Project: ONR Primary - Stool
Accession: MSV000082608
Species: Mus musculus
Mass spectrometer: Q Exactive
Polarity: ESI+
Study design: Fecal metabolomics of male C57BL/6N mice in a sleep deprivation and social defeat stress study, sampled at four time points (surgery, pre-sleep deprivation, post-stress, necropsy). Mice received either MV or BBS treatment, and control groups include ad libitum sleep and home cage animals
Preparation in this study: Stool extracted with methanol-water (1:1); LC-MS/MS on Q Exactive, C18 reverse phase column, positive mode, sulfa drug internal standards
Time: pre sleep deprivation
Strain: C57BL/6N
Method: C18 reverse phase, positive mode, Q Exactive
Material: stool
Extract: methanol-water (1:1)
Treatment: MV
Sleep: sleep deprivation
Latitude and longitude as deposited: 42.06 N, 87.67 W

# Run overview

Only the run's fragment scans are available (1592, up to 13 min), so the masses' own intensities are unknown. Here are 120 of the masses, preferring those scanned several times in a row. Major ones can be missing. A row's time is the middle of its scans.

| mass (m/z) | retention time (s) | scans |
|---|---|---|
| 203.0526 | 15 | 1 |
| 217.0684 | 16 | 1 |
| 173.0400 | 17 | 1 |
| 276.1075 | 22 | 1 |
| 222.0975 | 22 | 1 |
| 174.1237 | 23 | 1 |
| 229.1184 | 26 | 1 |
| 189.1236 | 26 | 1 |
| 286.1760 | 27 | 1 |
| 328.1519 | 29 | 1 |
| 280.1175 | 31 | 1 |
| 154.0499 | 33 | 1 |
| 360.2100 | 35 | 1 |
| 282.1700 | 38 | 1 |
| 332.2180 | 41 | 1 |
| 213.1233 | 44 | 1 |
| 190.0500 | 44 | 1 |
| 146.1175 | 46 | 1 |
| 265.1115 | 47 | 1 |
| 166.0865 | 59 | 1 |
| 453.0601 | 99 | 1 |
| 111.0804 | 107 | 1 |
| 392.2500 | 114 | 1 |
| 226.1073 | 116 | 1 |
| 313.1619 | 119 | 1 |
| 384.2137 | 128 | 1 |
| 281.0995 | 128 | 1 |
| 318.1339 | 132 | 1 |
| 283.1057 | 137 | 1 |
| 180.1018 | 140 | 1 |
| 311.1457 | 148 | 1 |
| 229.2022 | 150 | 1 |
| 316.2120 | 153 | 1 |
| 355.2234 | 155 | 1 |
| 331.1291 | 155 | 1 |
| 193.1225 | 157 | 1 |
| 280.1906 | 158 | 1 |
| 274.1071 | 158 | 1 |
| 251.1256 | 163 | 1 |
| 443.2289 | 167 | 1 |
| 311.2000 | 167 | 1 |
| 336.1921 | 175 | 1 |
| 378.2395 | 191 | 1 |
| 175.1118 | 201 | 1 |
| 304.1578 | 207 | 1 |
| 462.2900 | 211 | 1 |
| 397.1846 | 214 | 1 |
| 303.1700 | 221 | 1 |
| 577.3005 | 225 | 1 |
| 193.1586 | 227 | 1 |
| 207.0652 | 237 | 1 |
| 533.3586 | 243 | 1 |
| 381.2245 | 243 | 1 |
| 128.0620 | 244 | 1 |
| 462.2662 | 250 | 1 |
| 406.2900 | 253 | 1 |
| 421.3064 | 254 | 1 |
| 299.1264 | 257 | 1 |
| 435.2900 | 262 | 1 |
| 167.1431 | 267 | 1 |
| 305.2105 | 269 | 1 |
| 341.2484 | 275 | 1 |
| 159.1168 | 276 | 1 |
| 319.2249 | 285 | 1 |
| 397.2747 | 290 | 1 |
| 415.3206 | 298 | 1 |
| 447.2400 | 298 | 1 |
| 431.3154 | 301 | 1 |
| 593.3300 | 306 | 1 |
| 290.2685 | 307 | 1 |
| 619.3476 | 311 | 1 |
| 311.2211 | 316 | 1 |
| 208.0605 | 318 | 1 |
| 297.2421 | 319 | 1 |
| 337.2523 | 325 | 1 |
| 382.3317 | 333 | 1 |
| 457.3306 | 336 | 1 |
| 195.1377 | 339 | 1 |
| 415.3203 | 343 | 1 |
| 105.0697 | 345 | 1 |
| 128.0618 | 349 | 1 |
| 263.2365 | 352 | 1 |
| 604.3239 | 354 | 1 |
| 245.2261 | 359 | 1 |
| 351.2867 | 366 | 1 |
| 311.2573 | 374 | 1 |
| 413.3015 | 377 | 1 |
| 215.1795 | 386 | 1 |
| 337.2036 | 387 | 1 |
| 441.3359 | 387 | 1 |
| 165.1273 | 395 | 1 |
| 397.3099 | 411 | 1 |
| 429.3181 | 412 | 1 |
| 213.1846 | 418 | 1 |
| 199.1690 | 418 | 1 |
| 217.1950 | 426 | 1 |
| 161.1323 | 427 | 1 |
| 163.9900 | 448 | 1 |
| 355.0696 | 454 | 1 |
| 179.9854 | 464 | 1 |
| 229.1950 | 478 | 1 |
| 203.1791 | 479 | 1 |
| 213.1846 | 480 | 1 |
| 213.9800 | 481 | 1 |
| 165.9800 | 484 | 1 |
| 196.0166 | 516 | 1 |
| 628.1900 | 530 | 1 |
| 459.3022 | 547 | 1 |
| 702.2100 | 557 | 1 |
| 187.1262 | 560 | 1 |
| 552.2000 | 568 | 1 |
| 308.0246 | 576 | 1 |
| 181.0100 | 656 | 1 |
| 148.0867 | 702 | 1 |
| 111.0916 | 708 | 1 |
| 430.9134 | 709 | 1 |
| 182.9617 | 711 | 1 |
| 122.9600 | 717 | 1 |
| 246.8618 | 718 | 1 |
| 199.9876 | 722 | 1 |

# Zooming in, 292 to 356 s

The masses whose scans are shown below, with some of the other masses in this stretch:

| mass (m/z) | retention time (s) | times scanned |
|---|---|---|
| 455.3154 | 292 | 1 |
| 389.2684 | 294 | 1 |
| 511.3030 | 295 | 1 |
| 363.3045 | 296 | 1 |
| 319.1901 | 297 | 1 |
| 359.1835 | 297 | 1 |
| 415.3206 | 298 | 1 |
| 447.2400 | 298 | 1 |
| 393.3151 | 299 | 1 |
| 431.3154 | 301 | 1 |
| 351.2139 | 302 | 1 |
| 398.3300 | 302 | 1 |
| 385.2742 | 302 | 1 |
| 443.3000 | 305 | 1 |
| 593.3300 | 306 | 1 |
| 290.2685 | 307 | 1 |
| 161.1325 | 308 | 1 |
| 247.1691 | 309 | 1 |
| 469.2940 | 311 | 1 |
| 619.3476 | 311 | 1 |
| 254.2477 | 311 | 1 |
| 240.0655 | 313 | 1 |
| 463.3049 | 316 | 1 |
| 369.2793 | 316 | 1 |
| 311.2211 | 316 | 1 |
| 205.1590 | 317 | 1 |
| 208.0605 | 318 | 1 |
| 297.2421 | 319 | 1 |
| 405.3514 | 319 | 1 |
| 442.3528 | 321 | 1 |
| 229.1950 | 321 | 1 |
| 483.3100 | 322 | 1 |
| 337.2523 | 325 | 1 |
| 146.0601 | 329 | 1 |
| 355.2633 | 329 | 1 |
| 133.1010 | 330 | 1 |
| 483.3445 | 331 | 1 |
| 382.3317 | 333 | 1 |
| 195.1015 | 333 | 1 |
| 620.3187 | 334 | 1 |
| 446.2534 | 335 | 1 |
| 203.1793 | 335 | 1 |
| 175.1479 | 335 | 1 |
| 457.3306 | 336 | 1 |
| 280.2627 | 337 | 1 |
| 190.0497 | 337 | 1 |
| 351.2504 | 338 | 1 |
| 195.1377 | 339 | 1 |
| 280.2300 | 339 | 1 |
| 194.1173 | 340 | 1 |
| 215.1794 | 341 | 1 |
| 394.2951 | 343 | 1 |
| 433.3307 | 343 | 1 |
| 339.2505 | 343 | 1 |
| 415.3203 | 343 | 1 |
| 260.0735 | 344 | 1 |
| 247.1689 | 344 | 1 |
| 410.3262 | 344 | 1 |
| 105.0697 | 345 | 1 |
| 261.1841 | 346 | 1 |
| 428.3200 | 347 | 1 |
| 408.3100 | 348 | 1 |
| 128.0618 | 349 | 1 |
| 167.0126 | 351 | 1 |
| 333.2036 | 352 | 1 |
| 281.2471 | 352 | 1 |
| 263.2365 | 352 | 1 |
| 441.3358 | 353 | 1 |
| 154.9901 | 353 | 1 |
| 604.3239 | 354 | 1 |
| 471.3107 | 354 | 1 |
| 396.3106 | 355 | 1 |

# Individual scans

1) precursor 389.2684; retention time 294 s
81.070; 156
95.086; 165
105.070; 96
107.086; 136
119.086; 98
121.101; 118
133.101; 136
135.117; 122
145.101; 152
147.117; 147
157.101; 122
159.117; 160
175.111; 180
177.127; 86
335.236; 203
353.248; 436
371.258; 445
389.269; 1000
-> C24H37O4+; most likely C24H40O6 as [M+H-2H2O]+. No structure assigned. Class: Steroids and steroid derivatives.
Ranked candidates: 3beta,7alpha,12alpha-Trihydroxychol-5-en-24-oic Acid, CC(CCC(=O)O)C1CCC2C3C(O)C=C4CC(O)CCC4(C)C3CC(O)C12C as [M+H-H2O]+ (0.11); CC(CCC(=O)O)C1CCC2C3C(O)C(O)C4CC(O)CCC4(C)C3CC(O)C12C as [M+H-2H2O]+ (0.05); CC(CCC(=O)O)C1CCC2C3C(=O)C(O)C4CC(O)CCC4(C)C3CCC12C as [M+H-H2O]+ (0.04); none of these (0.80)
Annotated peaks: 81.070 = C6H9+; 95.086 = C7H11+; 105.070 = C8H9+; 107.086 = C8H11+; 119.086 = C9H11+; 121.101 = C9H13+; 133.101 = C10H13+; 135.117 = C10H15+; 145.101 = C11H13+; 147.117 = C11H15+; 157.101 = C12H13+; 159.117 = C12H15+; 175.111 = C12H15O+; 177.127 = C12H17O+; 335.236 = C24H31O+; 353.248 = C24H33O2+; 371.258 = C24H35O3+; 389.269 = C24H37O4+ (precursor)

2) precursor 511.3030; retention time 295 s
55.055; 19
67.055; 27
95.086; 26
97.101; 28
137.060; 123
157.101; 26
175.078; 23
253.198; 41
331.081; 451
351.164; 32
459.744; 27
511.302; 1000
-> Tentative composition C29H44NaO6+. Another ion of the same compound would help confirm this.

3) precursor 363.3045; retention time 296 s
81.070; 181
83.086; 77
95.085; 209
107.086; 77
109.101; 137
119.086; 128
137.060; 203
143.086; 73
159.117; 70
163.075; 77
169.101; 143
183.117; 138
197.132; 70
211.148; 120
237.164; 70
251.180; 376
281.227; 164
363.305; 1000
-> Low-mass fragments fit 169.101 C13H13+, 159.117 C12H15+, 143.086 C11H11+, 119.086 C9H11+, 109.101 C8H13+, 107.086 C8H11+, 95.085 C7H11+, 83.086 C6H11+, 81.070 C6H9+. Formula: undetermined. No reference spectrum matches.

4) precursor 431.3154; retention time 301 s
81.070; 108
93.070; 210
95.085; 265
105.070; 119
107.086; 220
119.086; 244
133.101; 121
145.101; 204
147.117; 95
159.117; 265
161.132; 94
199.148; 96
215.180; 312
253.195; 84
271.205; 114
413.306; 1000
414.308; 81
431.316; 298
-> Likely CC(CCCC(CO)C(=O)O)C1CCC2C3C(O)CC4CC(O)CCC4(C)C3CC(O)C12C or a close isomer (C27H46O6, [M+H-2H2O]+).
Ranked candidates for C27H46O6 [M+H-2H2O]+: CC(CCCC(CO)C(=O)O)C1CCC2C3C(O)CC4CC(O)CCC4(C)C3CC(O)C12C (0.31); CC(CCC(O)C(C)C(=O)O)C1CCC2C3C(O)CC4CC(O)CCC4(C)C3CC(O)C12C (0.07); CC(CC(O)CC(C)C1CCC2C3C(O)CC4CC(O)CCC4(C)C3CC(O)C12C)C(=O)O (0.04); none of these (0.58)
Annotated peaks: 81.070 = C6H9+; 93.070 = C7H9+; 95.085 = C7H11+; 105.070 = C8H9+; 107.086 = C8H11+; 119.086 = C9H11+; 133.101 = C10H13+; 145.101 = C11H13+; 147.117 = C11H15+; 159.117 = C12H15+; 161.132 = C12H17+; 199.148 = C15H19+; 215.180 = C16H23+; 253.195 = C19H25+; 271.205 = C19H27O+; 413.306 = C27H41O3+; 431.316 = C27H43O4+ (precursor)

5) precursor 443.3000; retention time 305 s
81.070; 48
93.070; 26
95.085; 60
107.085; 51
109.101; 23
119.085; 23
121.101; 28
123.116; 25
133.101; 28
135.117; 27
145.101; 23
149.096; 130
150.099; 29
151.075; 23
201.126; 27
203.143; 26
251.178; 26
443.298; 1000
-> Candidate ion formulas, none certain: C24H43O7+, score 0.70. The first would be C24H42O7 as [M+H]+. Under C24H43O7+: peaks explained: 203.143 C14H19O+, 151.075 C9H11O2+, 149.096 C10H13O+, 145.101 C11H13+, 135.117 C10H15+, 133.101 C10H13+, 123.116 C9H15+, 121.101 C9H13+, 119.085 C9H11+, 109.101 C8H13+, 107.085 C8H11+, 95.085 C7H11+, 93.070 C7H9+, 81.070 C6H9+. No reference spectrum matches.

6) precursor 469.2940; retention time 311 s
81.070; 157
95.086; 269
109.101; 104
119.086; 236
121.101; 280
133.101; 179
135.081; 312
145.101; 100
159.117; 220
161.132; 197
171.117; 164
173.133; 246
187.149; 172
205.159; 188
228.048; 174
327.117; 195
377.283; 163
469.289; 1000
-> Candidate ion formulas, none certain: C29H41O5+, score 0.88. Under C29H41O5+: assigned product ions: 377.283 C27H37O+, 205.159 C14H21O+, 187.149 C14H19+, 173.133 C13H17+, 171.117 C13H15+, 161.132 C12H17+, 159.117 C12H15+, 145.101 C11H13+, 135.081 C9H11O+, 133.101 C10H13+, 121.101 C9H13+, 119.086 C9H11+, 109.101 C8H13+, 95.086 C7H11+, 81.070 C6H9+. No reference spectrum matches.

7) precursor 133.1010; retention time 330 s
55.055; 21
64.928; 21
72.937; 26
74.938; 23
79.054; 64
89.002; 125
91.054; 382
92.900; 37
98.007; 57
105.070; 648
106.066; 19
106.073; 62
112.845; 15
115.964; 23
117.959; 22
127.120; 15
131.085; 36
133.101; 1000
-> C10H13+; most likely C10H14O as [M+H-H2O]+. No structure assigned. This scan alone may not settle the call.
Ranked candidates for C10H14O [M+H-H2O]+: 4-tert-Butylphenol, CC(C)(C)c1ccc(O)cc1 (0.12); p-Cymen-8-ol, Cc1ccc(C(C)(C)O)cc1 (0.04); Cuminyl alcohol, CC(C)c1ccc(CO)cc1 (0.03); none of these (0.81)
Annotated peaks: 79.054 = C6H7+; 91.054 = C7H7+; 105.070 = C8H9+; 133.101 = C10H13+ (precursor)

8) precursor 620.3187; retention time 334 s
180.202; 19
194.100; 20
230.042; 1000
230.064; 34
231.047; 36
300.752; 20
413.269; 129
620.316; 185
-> Tentative composition C29H51NO11P+. Another ion of the same compound would help confirm this.
Annotated peaks: 230.042 = C5H13NO7P+; 413.269 = C26H37O4+; 620.316 = C29H51NO11P+ (precursor)

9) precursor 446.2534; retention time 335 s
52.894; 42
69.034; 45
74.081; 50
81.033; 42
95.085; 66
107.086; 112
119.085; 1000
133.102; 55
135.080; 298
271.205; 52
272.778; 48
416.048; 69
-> C25H36NO6+; most likely C25H32O6 as [M+NH4]+. No structure assigned.
Ranked candidates for C25H32O6 [M+NH4]+: Cc1ccc(C2OC(C(O)CO)C3OC(c4ccc(C)c(C)c4)OC(C)C3O2)cc1C (0.13); Cc1ccc(C2OC3COC(c4ccc(C(C)C)cc4)OC3C(C(O)CO)O2)cc1C (0.09); Cc1ccc(C2OCC3OC(c4ccc(C(C)C)cc4)OC(C(O)CO)C3O2)cc1C (0.05); none of these (0.73)
Annotated peaks: 69.034 = C4H5O+; 81.033 = C5H5O+; 95.085 = C7H11+; 107.086 = C8H11+; 119.085 = C9H11+; 133.102 = C10H13+; 135.080 = C9H11O+; 271.205 = C19H27O+

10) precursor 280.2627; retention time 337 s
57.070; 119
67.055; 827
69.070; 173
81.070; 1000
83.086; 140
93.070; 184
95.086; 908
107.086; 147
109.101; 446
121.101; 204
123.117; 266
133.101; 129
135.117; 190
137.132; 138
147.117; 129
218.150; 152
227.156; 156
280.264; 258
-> Tentative composition C18H34NO+.
Annotated peaks: 57.070 = C4H9+; 67.055 = C5H7+; 69.070 = C5H9+; 81.070 = C6H9+; 83.086 = C6H11+; 93.070 = C7H9+; 95.086 = C7H11+; 107.086 = C8H11+; 109.101 = C8H13+; 121.101 = C9H13+; 123.117 = C9H15+; 133.101 = C10H13+; 135.117 = C10H15+; 137.132 = C10H17+; 147.117 = C11H15+; 280.264 = C18H34NO+ (precursor)

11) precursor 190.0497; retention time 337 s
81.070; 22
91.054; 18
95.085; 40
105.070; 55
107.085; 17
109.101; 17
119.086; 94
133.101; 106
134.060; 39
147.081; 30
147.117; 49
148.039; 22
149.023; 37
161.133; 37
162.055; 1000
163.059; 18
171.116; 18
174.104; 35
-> Tentatively Kynurenic acid, O=C(O)c1cc(=O)c2ccccc2[nH]1 (C10H7NO3, [M+H]+).
Ranked candidates for C10H7NO3 [M+H]+: Kynurenic acid, O=C(O)c1cc(=O)c2ccccc2[nH]1 (0.56); none of these (0.44)
Annotated peaks: 162.055 = C9H8NO2+

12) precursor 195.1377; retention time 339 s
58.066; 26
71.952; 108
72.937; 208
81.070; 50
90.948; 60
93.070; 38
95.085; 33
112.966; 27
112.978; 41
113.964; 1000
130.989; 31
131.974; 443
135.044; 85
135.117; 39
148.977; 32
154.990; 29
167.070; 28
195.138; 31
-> C12H19O2+; most likely C12H18O2 as [M+H]+. No structure assigned. Some main peaks are unassigned, so the spectrum may be mixed.

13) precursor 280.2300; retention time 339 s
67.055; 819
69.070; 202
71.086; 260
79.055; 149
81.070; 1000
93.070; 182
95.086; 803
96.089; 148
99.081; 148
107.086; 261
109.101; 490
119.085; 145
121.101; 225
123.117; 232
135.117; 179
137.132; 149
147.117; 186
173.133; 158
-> Low-mass fragments fit 79.055 C6H7+, 71.086 C5H11+, 69.070 C5H9+, 67.055 C5H7+. Formula: undetermined. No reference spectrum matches.

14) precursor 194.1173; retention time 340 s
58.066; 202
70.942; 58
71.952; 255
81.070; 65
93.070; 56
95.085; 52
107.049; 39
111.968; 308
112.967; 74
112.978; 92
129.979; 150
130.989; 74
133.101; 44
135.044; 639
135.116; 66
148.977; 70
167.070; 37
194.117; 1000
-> C11H16NO2+; most likely C11H16NO2 as [M]+. No structure assigned.

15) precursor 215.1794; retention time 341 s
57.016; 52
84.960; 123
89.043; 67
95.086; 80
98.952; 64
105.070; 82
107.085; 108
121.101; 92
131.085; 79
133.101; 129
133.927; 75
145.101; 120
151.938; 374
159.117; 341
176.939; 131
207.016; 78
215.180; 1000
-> Composition C16H23+; not identified further.
Annotated peaks: 95.086 = C7H11+; 105.070 = C8H9+; 107.085 = C8H11+; 121.101 = C9H13+; 131.085 = C10H11+; 133.101 = C10H13+; 145.101 = C11H13+; 159.117 = C12H15+; 215.180 = C16H23+ (precursor)

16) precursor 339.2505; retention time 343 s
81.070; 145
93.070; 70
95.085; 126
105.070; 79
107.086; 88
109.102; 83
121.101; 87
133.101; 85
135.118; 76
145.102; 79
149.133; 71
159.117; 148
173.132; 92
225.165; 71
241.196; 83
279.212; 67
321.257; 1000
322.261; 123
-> Tentative composition C18H36NaO4+. This spectrum alone may not be enough to confirm it.

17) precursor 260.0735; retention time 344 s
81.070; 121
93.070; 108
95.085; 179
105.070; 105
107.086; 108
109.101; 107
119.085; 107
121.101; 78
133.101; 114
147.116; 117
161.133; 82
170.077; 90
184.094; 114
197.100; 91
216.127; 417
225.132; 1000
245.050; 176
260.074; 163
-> Composition C14H14NO2S+; not identified further. This scan alone may not settle the call. Some main peaks are unassigned, so the spectrum may be mixed.

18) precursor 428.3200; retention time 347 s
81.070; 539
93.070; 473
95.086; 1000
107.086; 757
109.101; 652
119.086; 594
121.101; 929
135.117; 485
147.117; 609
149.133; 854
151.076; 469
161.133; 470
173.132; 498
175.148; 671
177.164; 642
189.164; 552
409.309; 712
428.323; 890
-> Candidate ion formulas, none certain: C24H46NO3S+, score 0.83. The first would be C24H45NO3S as [M+H]+. Under C24H46NO3S+: fragment formulas: 189.164 C14H21+, 177.164 C13H21+, 175.148 C13H19+, 173.132 C13H17+, 161.133 C12H17+, 151.076 C9H11O2+, 149.133 C11H17+, 147.117 C11H15+, 135.117 C10H15+, 121.101 C9H13+, 119.086 C9H11+, 109.101 C8H13+, 107.086 C8H11+, 95.086 C7H11+, 93.070 C7H9+, 81.070 C6H9+. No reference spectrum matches.

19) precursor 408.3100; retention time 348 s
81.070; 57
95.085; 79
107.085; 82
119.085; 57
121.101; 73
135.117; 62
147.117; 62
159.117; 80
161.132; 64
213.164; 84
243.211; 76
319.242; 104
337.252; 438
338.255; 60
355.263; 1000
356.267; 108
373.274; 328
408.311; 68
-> Tentatively 7alpha-hydroxy-3-oxo-5beta-cholan-24-oate, CC(CCC(=O)O)C1CCC2C3C(O)CC4CC(=O)CCC4(C)C3CCC12C or a related isomer (C24H38O4, [M+NH4]+).
Annotated peaks: 81.070 = C6H9+; 95.085 = C7H11+; 107.085 = C8H11+; 119.085 = C9H11+; 121.101 = C9H13+; 135.117 = C10H15+; 147.117 = C11H15+; 159.117 = C12H15+; 161.132 = C12H17+; 213.164 = C16H21+; 243.211 = C18H27+; 319.242 = C24H31+; 337.252 = C24H33O+; 355.263 = C24H35O2+; 373.274 = C24H37O3+; 408.311 = C24H42NO4+ (precursor)

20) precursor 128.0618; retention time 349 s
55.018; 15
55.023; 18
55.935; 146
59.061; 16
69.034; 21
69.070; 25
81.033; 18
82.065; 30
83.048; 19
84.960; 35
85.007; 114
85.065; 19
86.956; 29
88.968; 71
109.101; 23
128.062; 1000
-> Reads as inorganic or metal-containing ion. This scan alone may not settle the call.

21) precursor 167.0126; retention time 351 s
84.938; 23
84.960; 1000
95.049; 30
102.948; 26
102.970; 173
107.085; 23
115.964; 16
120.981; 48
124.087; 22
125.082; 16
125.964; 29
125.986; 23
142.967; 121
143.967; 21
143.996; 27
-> Reads as inorganic or metal-containing ion.

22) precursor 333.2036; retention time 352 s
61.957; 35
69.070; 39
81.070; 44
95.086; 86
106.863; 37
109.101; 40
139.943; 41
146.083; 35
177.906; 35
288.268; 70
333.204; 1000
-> Tentative composition C18H30NaO4+. This scan alone may not settle the call.

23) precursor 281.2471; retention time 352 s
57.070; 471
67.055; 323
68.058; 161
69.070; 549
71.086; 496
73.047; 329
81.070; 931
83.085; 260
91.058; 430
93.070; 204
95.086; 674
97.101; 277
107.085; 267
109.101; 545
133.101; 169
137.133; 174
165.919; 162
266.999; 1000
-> Composition C18H33O2+; not identified further.
Annotated peaks: 57.070 = C4H9+; 67.055 = C5H7+; 69.070 = C5H9+; 71.086 = C5H11+; 81.070 = C6H9+; 83.085 = C6H11+; 93.070 = C7H9+; 95.086 = C7H11+; 97.101 = C7H13+; 107.085 = C8H11+; 109.101 = C8H13+; 133.101 = C10H13+; 137.133 = C10H17+

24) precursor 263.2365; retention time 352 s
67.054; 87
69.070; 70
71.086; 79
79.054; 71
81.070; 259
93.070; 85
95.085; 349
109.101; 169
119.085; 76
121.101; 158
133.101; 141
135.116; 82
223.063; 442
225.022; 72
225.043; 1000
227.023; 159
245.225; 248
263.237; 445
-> Composition C18H31O+; not identified further.

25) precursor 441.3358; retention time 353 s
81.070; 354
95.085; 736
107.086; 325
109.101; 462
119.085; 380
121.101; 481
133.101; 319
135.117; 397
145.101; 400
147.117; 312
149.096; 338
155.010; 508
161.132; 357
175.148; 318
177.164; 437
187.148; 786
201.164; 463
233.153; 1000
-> Composition C29H45O3+; not identified further. This scan alone may not settle the call.
Ranked candidates for C29H44O3 [M+H]+: Akebonic Acid, C=C1CCC2(C(=O)O)CCC3(C)C(=CCC4C5(C)CCC(O)C(C)(C)C5CCC43C)C2C1 (0.11); none of these (0.89)
Annotated peaks: 81.070 = C6H9+; 95.085 = C7H11+; 107.086 = C8H11+; 109.101 = C8H13+; 119.085 = C9H11+; 121.101 = C9H13+; 133.101 = C10H13+; 135.117 = C10H15+; 145.101 = C11H13+; 147.117 = C11H15+; 149.096 = C10H13O+; 161.132 = C12H17+; 175.148 = C13H19+; 177.164 = C13H21+; 187.148 = C14H19+; 201.164 = C15H21+; 233.153 = C15H21O2+

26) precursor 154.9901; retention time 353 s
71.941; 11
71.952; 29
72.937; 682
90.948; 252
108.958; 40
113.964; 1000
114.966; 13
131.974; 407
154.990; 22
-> Reads as inorganic or metal-containing ion.

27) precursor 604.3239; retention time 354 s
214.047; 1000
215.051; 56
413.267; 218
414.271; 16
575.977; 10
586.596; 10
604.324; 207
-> Tentative composition C34H47NNaO7+.
Ranked candidates for C34H47NO7 [M+Na]+: CC(CCC(=O)O)C1CCC2C3C(O)CC4CC(OC(=O)CC5C(=O)Nc6ccccc65)CCC4(C)C3CC(O)C12C (in silico) (0.23); none of these (0.77)
Annotated peaks: 214.047 = C10H9NNaO3+; 413.267 = C24H38NaO4+; 604.324 = C34H47NNaO7+ (precursor)

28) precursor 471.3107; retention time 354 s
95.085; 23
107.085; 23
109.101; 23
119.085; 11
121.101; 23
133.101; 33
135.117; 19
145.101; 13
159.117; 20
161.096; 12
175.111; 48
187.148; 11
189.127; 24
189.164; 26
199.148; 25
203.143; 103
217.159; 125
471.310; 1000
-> C29H43O5+; most likely C29H42O5 as [M+H]+. No structure assigned.
Annotated peaks: 95.085 = C7H11+; 107.085 = C8H11+; 109.101 = C8H13+; 119.085 = C9H11+; 121.101 = C9H13+; 133.101 = C10H13+; 135.117 = C10H15+; 145.101 = C11H13+; 159.117 = C12H15+; 161.096 = C11H13O+; 175.111 = C12H15O+; 187.148 = C14H19+; 189.127 = C13H17O+; 189.164 = C14H21+; 199.148 = C15H19+; 203.143 = C14H19O+; 217.159 = C15H21O+; 471.310 = C29H43O5+ (precursor)

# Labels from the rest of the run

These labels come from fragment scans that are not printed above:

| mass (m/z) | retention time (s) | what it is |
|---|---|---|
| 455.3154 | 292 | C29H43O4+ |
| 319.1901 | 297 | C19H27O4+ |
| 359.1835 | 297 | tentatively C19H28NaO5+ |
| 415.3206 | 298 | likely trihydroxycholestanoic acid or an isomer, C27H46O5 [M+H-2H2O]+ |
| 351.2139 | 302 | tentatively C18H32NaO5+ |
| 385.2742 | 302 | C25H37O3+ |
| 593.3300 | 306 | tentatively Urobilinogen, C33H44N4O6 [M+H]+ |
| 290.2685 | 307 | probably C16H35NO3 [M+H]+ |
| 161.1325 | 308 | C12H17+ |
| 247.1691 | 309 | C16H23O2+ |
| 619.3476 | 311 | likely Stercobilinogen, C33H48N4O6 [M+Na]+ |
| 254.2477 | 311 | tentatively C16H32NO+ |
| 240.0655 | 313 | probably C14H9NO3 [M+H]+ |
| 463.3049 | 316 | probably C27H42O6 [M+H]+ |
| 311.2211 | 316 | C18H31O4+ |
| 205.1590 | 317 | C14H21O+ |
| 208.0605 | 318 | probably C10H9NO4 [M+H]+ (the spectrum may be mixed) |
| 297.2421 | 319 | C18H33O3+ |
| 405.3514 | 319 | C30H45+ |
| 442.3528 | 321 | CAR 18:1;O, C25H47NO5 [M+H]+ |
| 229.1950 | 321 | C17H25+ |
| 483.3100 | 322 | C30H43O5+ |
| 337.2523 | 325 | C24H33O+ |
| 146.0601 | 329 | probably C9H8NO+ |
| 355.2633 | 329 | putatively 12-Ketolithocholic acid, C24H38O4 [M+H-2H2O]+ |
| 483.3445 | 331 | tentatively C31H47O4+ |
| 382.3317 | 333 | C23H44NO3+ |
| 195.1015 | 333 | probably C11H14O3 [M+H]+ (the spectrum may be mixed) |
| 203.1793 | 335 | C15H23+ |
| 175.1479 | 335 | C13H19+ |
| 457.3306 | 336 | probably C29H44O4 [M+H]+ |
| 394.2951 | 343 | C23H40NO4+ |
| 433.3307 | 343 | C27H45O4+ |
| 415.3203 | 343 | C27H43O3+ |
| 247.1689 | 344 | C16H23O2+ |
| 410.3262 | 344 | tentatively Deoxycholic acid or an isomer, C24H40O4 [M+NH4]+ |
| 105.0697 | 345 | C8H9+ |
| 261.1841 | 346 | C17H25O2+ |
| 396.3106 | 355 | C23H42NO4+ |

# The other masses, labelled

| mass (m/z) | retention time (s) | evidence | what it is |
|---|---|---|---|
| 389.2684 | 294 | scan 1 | probably C24H40O6 [M+H-2H2O]+ |
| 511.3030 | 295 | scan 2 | tentatively C29H44NaO6+ |
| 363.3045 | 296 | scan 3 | no label |
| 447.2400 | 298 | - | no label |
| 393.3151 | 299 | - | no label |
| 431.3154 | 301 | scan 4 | likely CC(CCCC(CO)C(=O)O)C1CCC2C3C(O)CC4CC(O)CCC4(C)C3CC(O)C12C or an isomer, C27H46O6 [M+H-2H2O]+ |
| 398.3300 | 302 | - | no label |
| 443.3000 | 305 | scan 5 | no label |
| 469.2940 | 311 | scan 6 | no label |
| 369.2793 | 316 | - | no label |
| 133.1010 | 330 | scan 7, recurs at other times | probably C10H14O [M+H-H2O]+ (perhaps background, or a peak's tail) |
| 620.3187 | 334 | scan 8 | tentatively C29H51NO11P+ |
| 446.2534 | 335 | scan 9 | probably C25H32O6 [M+NH4]+ |
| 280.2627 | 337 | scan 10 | tentatively C18H34NO+ |
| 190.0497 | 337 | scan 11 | tentatively Kynurenic acid, C10H7NO3 [M+H]+ |
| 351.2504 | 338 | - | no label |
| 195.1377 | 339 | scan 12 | probably C12H18O2 [M+H]+ (the spectrum may be mixed) |
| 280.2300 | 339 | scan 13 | no label |
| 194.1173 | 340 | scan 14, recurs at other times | probably C11H16NO2 [M]+ (perhaps background, or a peak's tail) |
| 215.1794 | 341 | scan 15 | C16H23+ |
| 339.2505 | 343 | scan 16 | tentatively C18H36NaO4+ |
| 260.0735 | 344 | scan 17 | probably C14H14NO2S+ (the spectrum may be mixed) |
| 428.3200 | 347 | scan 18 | no label |
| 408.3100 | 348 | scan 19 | tentatively 7alpha-hydroxy-3-oxo-5beta-cholan-24-oate or an isomer, C24H38O4 [M+NH4]+ |
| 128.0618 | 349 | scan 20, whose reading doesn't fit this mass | no label |
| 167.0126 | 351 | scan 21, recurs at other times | probably an inorganic or metal-containing ion (perhaps background, or a peak's tail) |
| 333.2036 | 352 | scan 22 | tentatively C18H30NaO4+ |
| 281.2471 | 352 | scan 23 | C18H33O2+ |
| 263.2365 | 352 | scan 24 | probably C18H31O+ |
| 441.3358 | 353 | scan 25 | probably C29H45O3+ |
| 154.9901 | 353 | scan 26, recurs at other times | probably an inorganic or metal-containing ion (perhaps background, or a peak's tail) |
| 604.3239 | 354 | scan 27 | tentatively C34H47NNaO7+ |
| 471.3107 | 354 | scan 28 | probably C29H42O5 [M+H]+ |